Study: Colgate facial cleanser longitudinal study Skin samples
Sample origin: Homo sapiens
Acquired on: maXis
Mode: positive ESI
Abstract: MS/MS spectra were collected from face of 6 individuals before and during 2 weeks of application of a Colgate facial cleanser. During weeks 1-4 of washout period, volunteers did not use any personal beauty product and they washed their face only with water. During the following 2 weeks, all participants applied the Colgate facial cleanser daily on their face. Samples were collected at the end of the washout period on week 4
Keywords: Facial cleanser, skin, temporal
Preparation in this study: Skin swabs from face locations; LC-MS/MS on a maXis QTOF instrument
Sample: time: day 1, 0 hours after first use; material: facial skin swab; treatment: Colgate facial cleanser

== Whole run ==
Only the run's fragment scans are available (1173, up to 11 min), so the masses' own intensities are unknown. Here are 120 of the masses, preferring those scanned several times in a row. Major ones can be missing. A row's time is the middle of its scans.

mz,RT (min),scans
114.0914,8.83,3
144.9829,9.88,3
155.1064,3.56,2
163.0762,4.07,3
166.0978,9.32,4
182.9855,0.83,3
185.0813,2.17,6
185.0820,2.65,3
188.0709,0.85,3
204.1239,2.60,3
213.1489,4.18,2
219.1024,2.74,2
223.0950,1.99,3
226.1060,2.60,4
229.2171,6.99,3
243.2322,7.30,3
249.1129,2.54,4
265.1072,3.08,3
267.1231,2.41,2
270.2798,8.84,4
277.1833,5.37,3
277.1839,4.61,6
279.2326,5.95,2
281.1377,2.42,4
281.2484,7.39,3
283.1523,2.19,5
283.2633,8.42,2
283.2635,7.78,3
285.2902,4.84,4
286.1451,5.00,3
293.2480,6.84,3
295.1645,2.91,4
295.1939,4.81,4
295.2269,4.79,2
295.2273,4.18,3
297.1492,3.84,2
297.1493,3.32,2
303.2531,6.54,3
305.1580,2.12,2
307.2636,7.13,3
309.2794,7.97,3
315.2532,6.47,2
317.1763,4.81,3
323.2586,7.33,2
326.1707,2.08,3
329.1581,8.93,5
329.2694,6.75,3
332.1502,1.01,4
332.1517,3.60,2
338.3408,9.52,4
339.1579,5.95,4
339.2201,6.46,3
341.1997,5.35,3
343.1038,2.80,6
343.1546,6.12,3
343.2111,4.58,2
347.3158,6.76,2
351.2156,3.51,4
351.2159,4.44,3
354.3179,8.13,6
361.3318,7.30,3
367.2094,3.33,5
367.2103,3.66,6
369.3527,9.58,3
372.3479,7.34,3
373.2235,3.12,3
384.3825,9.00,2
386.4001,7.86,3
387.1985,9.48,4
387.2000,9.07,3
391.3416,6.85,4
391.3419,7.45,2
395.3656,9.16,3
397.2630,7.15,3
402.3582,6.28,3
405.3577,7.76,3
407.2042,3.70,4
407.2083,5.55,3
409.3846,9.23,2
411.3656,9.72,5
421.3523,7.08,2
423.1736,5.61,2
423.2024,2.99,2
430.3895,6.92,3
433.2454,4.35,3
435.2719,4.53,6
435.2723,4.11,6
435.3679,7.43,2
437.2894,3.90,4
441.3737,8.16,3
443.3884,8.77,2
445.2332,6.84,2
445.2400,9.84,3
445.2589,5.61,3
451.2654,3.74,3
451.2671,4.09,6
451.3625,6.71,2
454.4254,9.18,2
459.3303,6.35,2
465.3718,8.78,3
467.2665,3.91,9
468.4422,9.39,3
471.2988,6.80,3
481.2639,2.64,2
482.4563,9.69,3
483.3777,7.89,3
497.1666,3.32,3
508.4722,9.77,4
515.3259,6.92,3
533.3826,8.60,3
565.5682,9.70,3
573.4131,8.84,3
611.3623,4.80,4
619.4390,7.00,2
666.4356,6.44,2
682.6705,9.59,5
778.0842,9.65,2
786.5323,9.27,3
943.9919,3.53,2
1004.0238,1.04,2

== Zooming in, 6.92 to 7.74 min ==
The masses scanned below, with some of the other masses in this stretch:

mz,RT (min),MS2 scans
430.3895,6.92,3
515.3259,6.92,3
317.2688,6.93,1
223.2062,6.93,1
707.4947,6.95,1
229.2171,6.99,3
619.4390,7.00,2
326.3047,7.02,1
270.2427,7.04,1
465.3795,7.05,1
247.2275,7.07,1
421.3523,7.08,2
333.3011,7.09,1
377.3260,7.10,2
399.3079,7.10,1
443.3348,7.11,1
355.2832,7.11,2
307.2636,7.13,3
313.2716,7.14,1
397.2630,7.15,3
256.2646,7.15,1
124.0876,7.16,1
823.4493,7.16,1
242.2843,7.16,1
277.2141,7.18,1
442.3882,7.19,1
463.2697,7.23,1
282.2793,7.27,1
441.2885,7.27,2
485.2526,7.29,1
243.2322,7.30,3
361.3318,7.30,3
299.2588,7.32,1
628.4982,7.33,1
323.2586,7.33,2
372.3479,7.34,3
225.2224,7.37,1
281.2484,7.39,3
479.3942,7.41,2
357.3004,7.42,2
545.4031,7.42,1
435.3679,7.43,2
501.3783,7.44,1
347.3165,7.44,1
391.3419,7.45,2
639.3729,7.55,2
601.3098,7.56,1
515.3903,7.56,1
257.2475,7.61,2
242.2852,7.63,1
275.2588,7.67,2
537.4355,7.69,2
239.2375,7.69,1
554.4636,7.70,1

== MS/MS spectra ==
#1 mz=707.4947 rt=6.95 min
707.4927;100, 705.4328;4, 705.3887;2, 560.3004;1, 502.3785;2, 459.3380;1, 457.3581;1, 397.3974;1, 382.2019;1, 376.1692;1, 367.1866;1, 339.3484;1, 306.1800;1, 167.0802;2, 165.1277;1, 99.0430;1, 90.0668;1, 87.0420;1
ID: Best ion formula, uncertain: C35H72NaO12+. Another ion of the same compound would help confirm this.

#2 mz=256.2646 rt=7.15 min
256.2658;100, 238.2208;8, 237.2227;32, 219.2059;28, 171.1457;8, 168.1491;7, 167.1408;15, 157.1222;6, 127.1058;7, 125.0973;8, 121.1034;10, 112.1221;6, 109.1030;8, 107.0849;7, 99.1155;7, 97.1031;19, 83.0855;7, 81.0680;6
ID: By mass alone: 83.0855 C6H11+.

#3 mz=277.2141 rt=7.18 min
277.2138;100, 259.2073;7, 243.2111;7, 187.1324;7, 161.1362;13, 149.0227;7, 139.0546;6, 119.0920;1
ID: Best ion formula, uncertain: C18H29O2+. A better scan would help confirm this.

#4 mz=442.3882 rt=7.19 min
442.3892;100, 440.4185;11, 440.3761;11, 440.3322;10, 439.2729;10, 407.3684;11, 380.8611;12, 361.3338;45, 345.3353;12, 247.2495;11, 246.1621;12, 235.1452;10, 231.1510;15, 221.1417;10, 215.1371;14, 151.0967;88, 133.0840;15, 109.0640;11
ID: Best ion formula, uncertain: C26H52NO4+.

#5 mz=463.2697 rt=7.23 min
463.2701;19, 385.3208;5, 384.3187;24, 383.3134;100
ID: [M+Na]+ of C21H44O7S; probably 2-[2-(2-pentadecoxyethoxy)ethoxy]ethyl hydrogen sulfate, CCCCCCCCCCCCCCCOCCOCCOCCOS(=O)(=O)O or a near isomer. Likely class: Organic sulfuric acids and derivatives.

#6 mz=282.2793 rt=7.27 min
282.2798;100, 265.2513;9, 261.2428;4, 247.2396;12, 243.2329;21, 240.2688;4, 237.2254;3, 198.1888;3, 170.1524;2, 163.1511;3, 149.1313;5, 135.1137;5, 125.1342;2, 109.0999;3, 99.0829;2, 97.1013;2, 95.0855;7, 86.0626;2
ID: Assigned product ions: 265.2513 C18H33O+, 247.2396 C18H31+, 240.2688 C16H34N+, 149.1313 C11H17+, 109.0999 C8H13+, 95.0855 C7H11+. Ion formula C18H36NO+; adduct and structure open.

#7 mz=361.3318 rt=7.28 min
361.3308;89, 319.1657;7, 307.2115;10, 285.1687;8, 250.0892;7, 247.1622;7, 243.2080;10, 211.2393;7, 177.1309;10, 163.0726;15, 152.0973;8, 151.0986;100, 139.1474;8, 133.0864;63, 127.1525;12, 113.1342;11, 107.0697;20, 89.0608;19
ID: Best ion formula, uncertain: C21H45O4+. A better scan would help confirm this.

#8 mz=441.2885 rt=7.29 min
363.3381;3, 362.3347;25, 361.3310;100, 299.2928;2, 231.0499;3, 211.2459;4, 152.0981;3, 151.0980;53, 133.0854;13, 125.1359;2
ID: Comes out with scan 5, and the two masses fit one molecule, C21H44O7S, as [M+Na]+ there and [M+H]+ here. The ion is then C21H45O7S+.
Candidates for C21H44O7S [M+H]+, with the chance of each:
  2-[2-(2-pentadecoxyethoxy)ethoxy]ethyl hydrogen sulfate, CCCCCCCCCCCCCCCOCCOCCOCCOS(=O)(=O)O (0.27)
  CCCCCCC(CCCC)COCCOCCOCCOCCCS(=O)(=O)O (0.09)
  not listed (0.64)

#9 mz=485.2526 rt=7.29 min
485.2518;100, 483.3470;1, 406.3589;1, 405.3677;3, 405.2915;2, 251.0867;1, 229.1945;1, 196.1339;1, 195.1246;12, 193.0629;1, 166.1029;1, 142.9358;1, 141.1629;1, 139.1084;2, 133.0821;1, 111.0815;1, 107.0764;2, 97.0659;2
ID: Comes out with scan 5, and the two masses fit one molecule, C21H44O7S, as [M+Na]+ there and [M+2Na-H]+ here. Without that clue: By mass alone: 141.1629 C10H21+, 111.0815 C7H11O+, 97.0659 C6H9O+.

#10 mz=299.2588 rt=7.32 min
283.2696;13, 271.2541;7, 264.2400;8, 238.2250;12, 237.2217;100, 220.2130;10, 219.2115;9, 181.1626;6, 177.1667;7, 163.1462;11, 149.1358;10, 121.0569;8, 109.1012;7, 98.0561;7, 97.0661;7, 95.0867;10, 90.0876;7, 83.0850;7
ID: Assigned ions: 237.2217 C16H29O+, 95.0867 C7H11+. Best ion formula, uncertain: C18H35O3+.

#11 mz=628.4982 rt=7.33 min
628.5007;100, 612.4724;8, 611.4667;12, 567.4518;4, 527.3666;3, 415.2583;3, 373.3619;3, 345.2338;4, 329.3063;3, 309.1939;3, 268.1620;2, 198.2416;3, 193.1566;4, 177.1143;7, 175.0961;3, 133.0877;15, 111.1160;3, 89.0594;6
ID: Best ion formula, uncertain: C32H70NO10+.

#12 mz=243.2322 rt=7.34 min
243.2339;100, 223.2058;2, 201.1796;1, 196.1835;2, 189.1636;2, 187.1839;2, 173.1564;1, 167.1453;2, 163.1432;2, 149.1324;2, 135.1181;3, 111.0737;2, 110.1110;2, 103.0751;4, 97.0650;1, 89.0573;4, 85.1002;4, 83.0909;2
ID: By mass alone: 85.1002 C6H13+.

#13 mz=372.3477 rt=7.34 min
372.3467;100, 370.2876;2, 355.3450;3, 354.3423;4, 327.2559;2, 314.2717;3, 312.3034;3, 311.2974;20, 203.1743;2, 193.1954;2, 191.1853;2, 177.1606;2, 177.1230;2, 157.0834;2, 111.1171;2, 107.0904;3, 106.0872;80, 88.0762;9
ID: Ion C22H46NO3+, likely [M+H]+ of C22H45NO3; structure open. Likely class: Fatty Acyls. A better scan would help confirm this.
Candidates for C22H45NO3 [M+H]+, with the chance of each:
  N,N-bis(2-hydroxyethyl)octadecanamide, CCCCCCCCCCCCCCCCCC(=O)N(CCO)CCO (0.39)
  not listed (0.61)

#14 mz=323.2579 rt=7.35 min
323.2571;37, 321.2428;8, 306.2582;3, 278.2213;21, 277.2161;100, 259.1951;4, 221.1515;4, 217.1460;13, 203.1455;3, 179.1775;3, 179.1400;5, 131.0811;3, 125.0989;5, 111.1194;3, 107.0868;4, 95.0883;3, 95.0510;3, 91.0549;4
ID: Ion C20H35O3+, likely [M+H]+ of C20H34O3; structure open. Likely class: Fatty Acyls.

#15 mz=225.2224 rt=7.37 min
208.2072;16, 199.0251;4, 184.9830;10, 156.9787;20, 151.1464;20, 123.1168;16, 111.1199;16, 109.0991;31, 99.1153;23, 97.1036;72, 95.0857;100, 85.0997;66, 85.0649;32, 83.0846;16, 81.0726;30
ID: Ion C15H29O+, likely [M+H-H2O]+ of C15H30O2; structure open. A better scan would help confirm this.
Candidates for C15H30O2 [M+H-H2O]+, with the chance of each:
  Pentadecanoic acid, CCCCCCCCCCCCCCC(=O)O (0.13)
  not listed (0.87)

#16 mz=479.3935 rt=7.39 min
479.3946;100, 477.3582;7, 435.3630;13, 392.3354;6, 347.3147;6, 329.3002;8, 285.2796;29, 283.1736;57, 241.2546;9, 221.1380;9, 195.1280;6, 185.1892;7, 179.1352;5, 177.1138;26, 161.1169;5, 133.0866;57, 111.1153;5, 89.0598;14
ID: Fragments: 347.3147 C20H43O4+, 285.2796 C18H37O2+, 283.1736 C12H27O7+, 185.1892 C12H25O+, 161.1169 C8H17O3+, 111.1153 C8H15+. Ion C26H55O7+, likely [M+H]+ of C26H54O7; structure open.
Candidates for C26H54O7 [M+H]+, with the chance of each:
  3,6,9,12,15,18-Hexaoxadotriacontan-1-ol, CCCCCCCCCCCCCCOCCOCCOCCOCCOCCOCCO (0.38)
  CCCCCCCCCCCCCCC(O)COCCOCCOCCOCCOCCO (0.07)
  CC(C)(C)OCCCCCCCCCCCCOCCOCCOCCOCCOCCO (0.05)
  CCCCCCCCCCOCCOCCOCCOCCOCCOCCCCCCO (0.05)
  CCCCCCCOCCOCCOCCOCCOCCOCCOCCCCCCC (0.03)
  not listed (0.42)

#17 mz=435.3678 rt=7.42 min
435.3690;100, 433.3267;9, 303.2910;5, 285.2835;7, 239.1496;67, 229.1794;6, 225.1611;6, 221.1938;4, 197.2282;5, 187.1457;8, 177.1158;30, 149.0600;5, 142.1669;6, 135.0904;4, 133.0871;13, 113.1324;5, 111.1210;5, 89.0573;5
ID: Assigned ions: 303.2910 C18H39O3+, 239.1496 C10H23O6+, 229.1794 C13H25O3+, 113.1324 C8H17+. Ion C24H51O6+, likely [M+H]+ of C24H50O6; structure open.
Candidates for C24H50O6 [M+H]+, with the chance of each:
  CCCCCCCCCCCCCCOCCOCCOCCOCCOCCO (0.38)
  CCCCCCCCOCCOCCOCCOCCOCCOCCCCCC (0.03)
  not listed (0.59)

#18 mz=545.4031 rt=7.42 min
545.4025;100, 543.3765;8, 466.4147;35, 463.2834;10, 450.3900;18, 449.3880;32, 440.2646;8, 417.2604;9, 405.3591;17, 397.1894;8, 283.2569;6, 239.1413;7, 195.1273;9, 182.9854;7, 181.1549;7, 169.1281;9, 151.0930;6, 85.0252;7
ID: Best ion formula, uncertain: C28H58NaO8+. Another ion of the same compound would help confirm this.

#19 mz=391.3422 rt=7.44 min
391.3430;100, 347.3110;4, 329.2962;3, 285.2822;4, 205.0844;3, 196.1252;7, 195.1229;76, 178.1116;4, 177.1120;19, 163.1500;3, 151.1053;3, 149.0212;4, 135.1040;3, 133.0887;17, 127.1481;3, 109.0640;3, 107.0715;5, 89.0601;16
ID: Ion C22H47O5+, likely [M+H]+ of C22H46O5; structure open. Likely class: Organooxygen compounds. A better scan would help confirm this.
Candidates for C22H46O5 [M+H]+, with the chance of each:
  2-[2-[2-(2-tetradecoxyethoxy)ethoxy]ethoxy]ethanol, CCCCCCCCCCCCCCOCCOCCOCCOCCO (0.47)
  not listed (0.53)

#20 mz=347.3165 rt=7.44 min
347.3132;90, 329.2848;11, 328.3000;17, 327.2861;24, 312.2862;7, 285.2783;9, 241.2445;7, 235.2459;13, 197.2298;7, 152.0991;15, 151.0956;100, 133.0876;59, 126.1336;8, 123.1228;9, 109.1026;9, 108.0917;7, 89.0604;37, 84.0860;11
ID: Ion formula C20H43O4+; adduct and structure open. A better scan would help confirm this.

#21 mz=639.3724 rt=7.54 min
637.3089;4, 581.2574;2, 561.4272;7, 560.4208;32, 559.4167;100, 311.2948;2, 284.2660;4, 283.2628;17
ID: Fragment formulas: 559.4167 C29H60NaO8+, 283.2628 C18H35O2+. Ion C29H60NaO11S+, likely [M+Na]+ of C29H60O11S; structure open.
Candidates for C29H60O11S [M+Na]+, with the chance of each:
  CCCCCCCCCCCCCCCOCCOCCOCCOCCOCCOCCOCCOS(=O)(=O)O (in silico) (0.14)
  CCCCCCCCCCCCCCCCOCCOCCOCCOCCOCCOCC(O)COS(=O)(=O)O (in silico) (0.03)
  not listed (0.83)

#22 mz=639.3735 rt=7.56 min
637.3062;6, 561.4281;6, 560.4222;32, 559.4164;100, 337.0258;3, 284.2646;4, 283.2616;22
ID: Assigned product ions: 559.4164 C29H60NaO8+, 283.2616 C18H35O2+. Ion C29H60NaO11S+, likely [M+Na]+ of C29H60O11S; structure open.
Candidates for C29H60O11S [M+Na]+, with the chance of each:
  CCCCCCCCCCCCCCCOCCOCCOCCOCCOCCOCCOCCOS(=O)(=O)O (in silico) (0.14)
  CCCCCCCCCCCCCCCCOCCOCCOCCOCCOCCOCC(O)COS(=O)(=O)O (in silico) (0.03)
  not listed (0.83)

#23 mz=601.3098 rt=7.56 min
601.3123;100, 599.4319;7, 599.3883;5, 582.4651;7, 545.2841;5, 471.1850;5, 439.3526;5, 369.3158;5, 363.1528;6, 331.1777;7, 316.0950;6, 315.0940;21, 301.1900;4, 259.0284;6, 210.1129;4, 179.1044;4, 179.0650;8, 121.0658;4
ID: Ion formula C28H51NaO10P+; adduct and structure open. A better scan would help confirm this.

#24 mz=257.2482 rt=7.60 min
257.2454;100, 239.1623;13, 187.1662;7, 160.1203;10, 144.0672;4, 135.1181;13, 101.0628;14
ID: Ion formula C16H33O2+; adduct and structure open. A better scan would help confirm this.

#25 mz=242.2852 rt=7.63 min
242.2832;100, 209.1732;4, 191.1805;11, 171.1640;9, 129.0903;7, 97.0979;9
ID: Best ion formula, uncertain: C16H36N+.

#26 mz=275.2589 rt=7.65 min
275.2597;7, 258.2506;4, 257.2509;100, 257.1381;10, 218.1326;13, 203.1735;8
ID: Best ion formula, uncertain: C16H35O3+. A better scan would help confirm this.

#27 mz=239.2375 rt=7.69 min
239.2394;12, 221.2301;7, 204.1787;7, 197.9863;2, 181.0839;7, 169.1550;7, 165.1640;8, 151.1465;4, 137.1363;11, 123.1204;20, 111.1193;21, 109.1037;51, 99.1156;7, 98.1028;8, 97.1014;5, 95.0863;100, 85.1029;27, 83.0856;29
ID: Ion formula C16H31O+; adduct and structure open. A better scan would help confirm this.

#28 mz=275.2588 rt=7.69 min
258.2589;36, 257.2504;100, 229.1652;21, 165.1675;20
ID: Best ion formula, uncertain: C16H35O3+. A better scan would help confirm this.

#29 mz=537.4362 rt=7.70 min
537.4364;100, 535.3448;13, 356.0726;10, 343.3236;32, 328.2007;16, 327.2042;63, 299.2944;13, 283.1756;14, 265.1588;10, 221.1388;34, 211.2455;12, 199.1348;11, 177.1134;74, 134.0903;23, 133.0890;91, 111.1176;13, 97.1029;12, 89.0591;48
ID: Best ion formula, uncertain: C29H61O8+. A better scan would help confirm this.

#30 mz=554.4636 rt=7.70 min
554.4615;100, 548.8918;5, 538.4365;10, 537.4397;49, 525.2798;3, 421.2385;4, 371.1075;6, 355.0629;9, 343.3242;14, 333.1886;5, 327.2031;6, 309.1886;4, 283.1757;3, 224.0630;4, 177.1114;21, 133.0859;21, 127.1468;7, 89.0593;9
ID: Assigned product ions: 537.4397 C29H61O8+, 327.2031 C14H31O8+, 127.1468 C9H19+. [M+NH4]+ of C29H60O8; a weak lead is CCCCCCCCCCCCCCCOCCOCCOCCOCCOCCOCCOCCO or something close to it. Likely class: Organooxygen compounds.

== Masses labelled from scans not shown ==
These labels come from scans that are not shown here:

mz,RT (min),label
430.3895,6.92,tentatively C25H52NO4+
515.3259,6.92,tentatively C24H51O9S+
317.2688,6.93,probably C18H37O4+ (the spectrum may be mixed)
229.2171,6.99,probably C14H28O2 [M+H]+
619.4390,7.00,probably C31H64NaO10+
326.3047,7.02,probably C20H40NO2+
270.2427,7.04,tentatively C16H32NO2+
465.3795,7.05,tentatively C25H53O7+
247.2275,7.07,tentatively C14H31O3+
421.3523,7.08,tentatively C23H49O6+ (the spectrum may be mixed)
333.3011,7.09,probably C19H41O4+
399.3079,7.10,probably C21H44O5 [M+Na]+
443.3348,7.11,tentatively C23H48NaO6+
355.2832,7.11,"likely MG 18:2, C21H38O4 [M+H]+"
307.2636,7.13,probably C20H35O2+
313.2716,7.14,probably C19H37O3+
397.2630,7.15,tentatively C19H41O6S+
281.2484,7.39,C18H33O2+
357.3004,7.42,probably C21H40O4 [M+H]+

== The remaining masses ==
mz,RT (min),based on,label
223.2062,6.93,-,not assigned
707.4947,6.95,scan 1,tentatively C35H72NaO12+
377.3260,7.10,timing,probably [M+H]+ of the molecule that gives 399.3079 (C21H44O5)
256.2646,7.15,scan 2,not assigned
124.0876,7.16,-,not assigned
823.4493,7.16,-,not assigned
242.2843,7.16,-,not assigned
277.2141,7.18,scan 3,tentatively C18H29O2+
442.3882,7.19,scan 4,tentatively C26H52NO4+
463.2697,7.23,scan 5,"likely 2-[2-(2-pentadecoxyethoxy)ethoxy]ethyl hydrogen sulfate or an isomer, C21H44O7S [M+Na]+, usually a lab contaminant"
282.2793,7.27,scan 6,probably C18H36NO+
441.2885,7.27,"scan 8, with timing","probably [M+H]+ of the molecule that gives 463.2697 (C21H44O7S), usually a lab contaminant"
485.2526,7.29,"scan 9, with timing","probably [M+2Na-H]+ of the molecule that gives 463.2697 (C21H44O7S), usually a lab contaminant"
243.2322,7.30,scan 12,not assigned
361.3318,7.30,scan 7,tentatively C21H45O4+
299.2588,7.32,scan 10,tentatively C18H35O3+
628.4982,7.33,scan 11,tentatively C32H70NO10+
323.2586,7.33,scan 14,probably C20H34O3 [M+H]+
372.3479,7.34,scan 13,probably C22H45NO3 [M+H]+
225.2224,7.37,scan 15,probably C15H30O2 [M+H-H2O]+
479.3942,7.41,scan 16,probably C26H54O7 [M+H]+
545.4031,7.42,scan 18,tentatively C28H58NaO8+
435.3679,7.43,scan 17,probably C24H50O6 [M+H]+
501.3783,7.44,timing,probably [M+Na]+ of the molecule that gives 479.3942 (C26H54O7)
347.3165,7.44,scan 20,probably C20H43O4+
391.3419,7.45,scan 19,probably C22H46O5 [M+H]+
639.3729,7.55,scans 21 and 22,probably C29H60O11S [M+Na]+
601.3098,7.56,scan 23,probably C28H51NaO10P+
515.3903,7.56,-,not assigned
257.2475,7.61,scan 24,probably C16H33O2+
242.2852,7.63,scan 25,tentatively C16H36N+
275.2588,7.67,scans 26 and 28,tentatively C16H35O3+
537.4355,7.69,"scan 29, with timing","probably [M+H]+ of the molecule that gives 554.4636 (tentatively CCCCCCCCCCCCCCCOCCOCCOCCOCCOCCOCCOCCO or an isomer), usually a lab contaminant"
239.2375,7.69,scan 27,probably C16H31O+
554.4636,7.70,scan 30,"tentatively CCCCCCCCCCCCCCCOCCOCCOCCOCCOCCOCCOCCO or an isomer, C29H60O8 [M+NH4]+, usually a lab contaminant"

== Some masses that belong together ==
- At 7.10 min, 2 masses probably come from one molecule, C21H44O5: 399.3079 [M+Na]+ and 377.3260 [M+H]+.
- At 7.23 min, 3 masses probably come from one molecule, likely 2-[2-(2-pentadecoxyethoxy)ethoxy]ethyl hydrogen sulfate or an isomer (C21H44O7S), usually a lab contaminant: 463.2697 [M+Na]+, 441.2885 [M+H]+ and 485.2526 [M+2Na-H]+.
- At 7.41 min, 2 masses probably come from one molecule, C26H54O7: 479.3942 [M+H]+ and 501.3783 [M+Na]+.
- At 7.70 min, 2 masses probably come from one molecule, tentatively CCCCCCCCCCCCCCCOCCOCCOCCOCCOCCOCCOCCO or an isomer (C29H60O8), usually a lab contaminant: 554.4636 [M+NH4]+ and 537.4355 [M+H]+.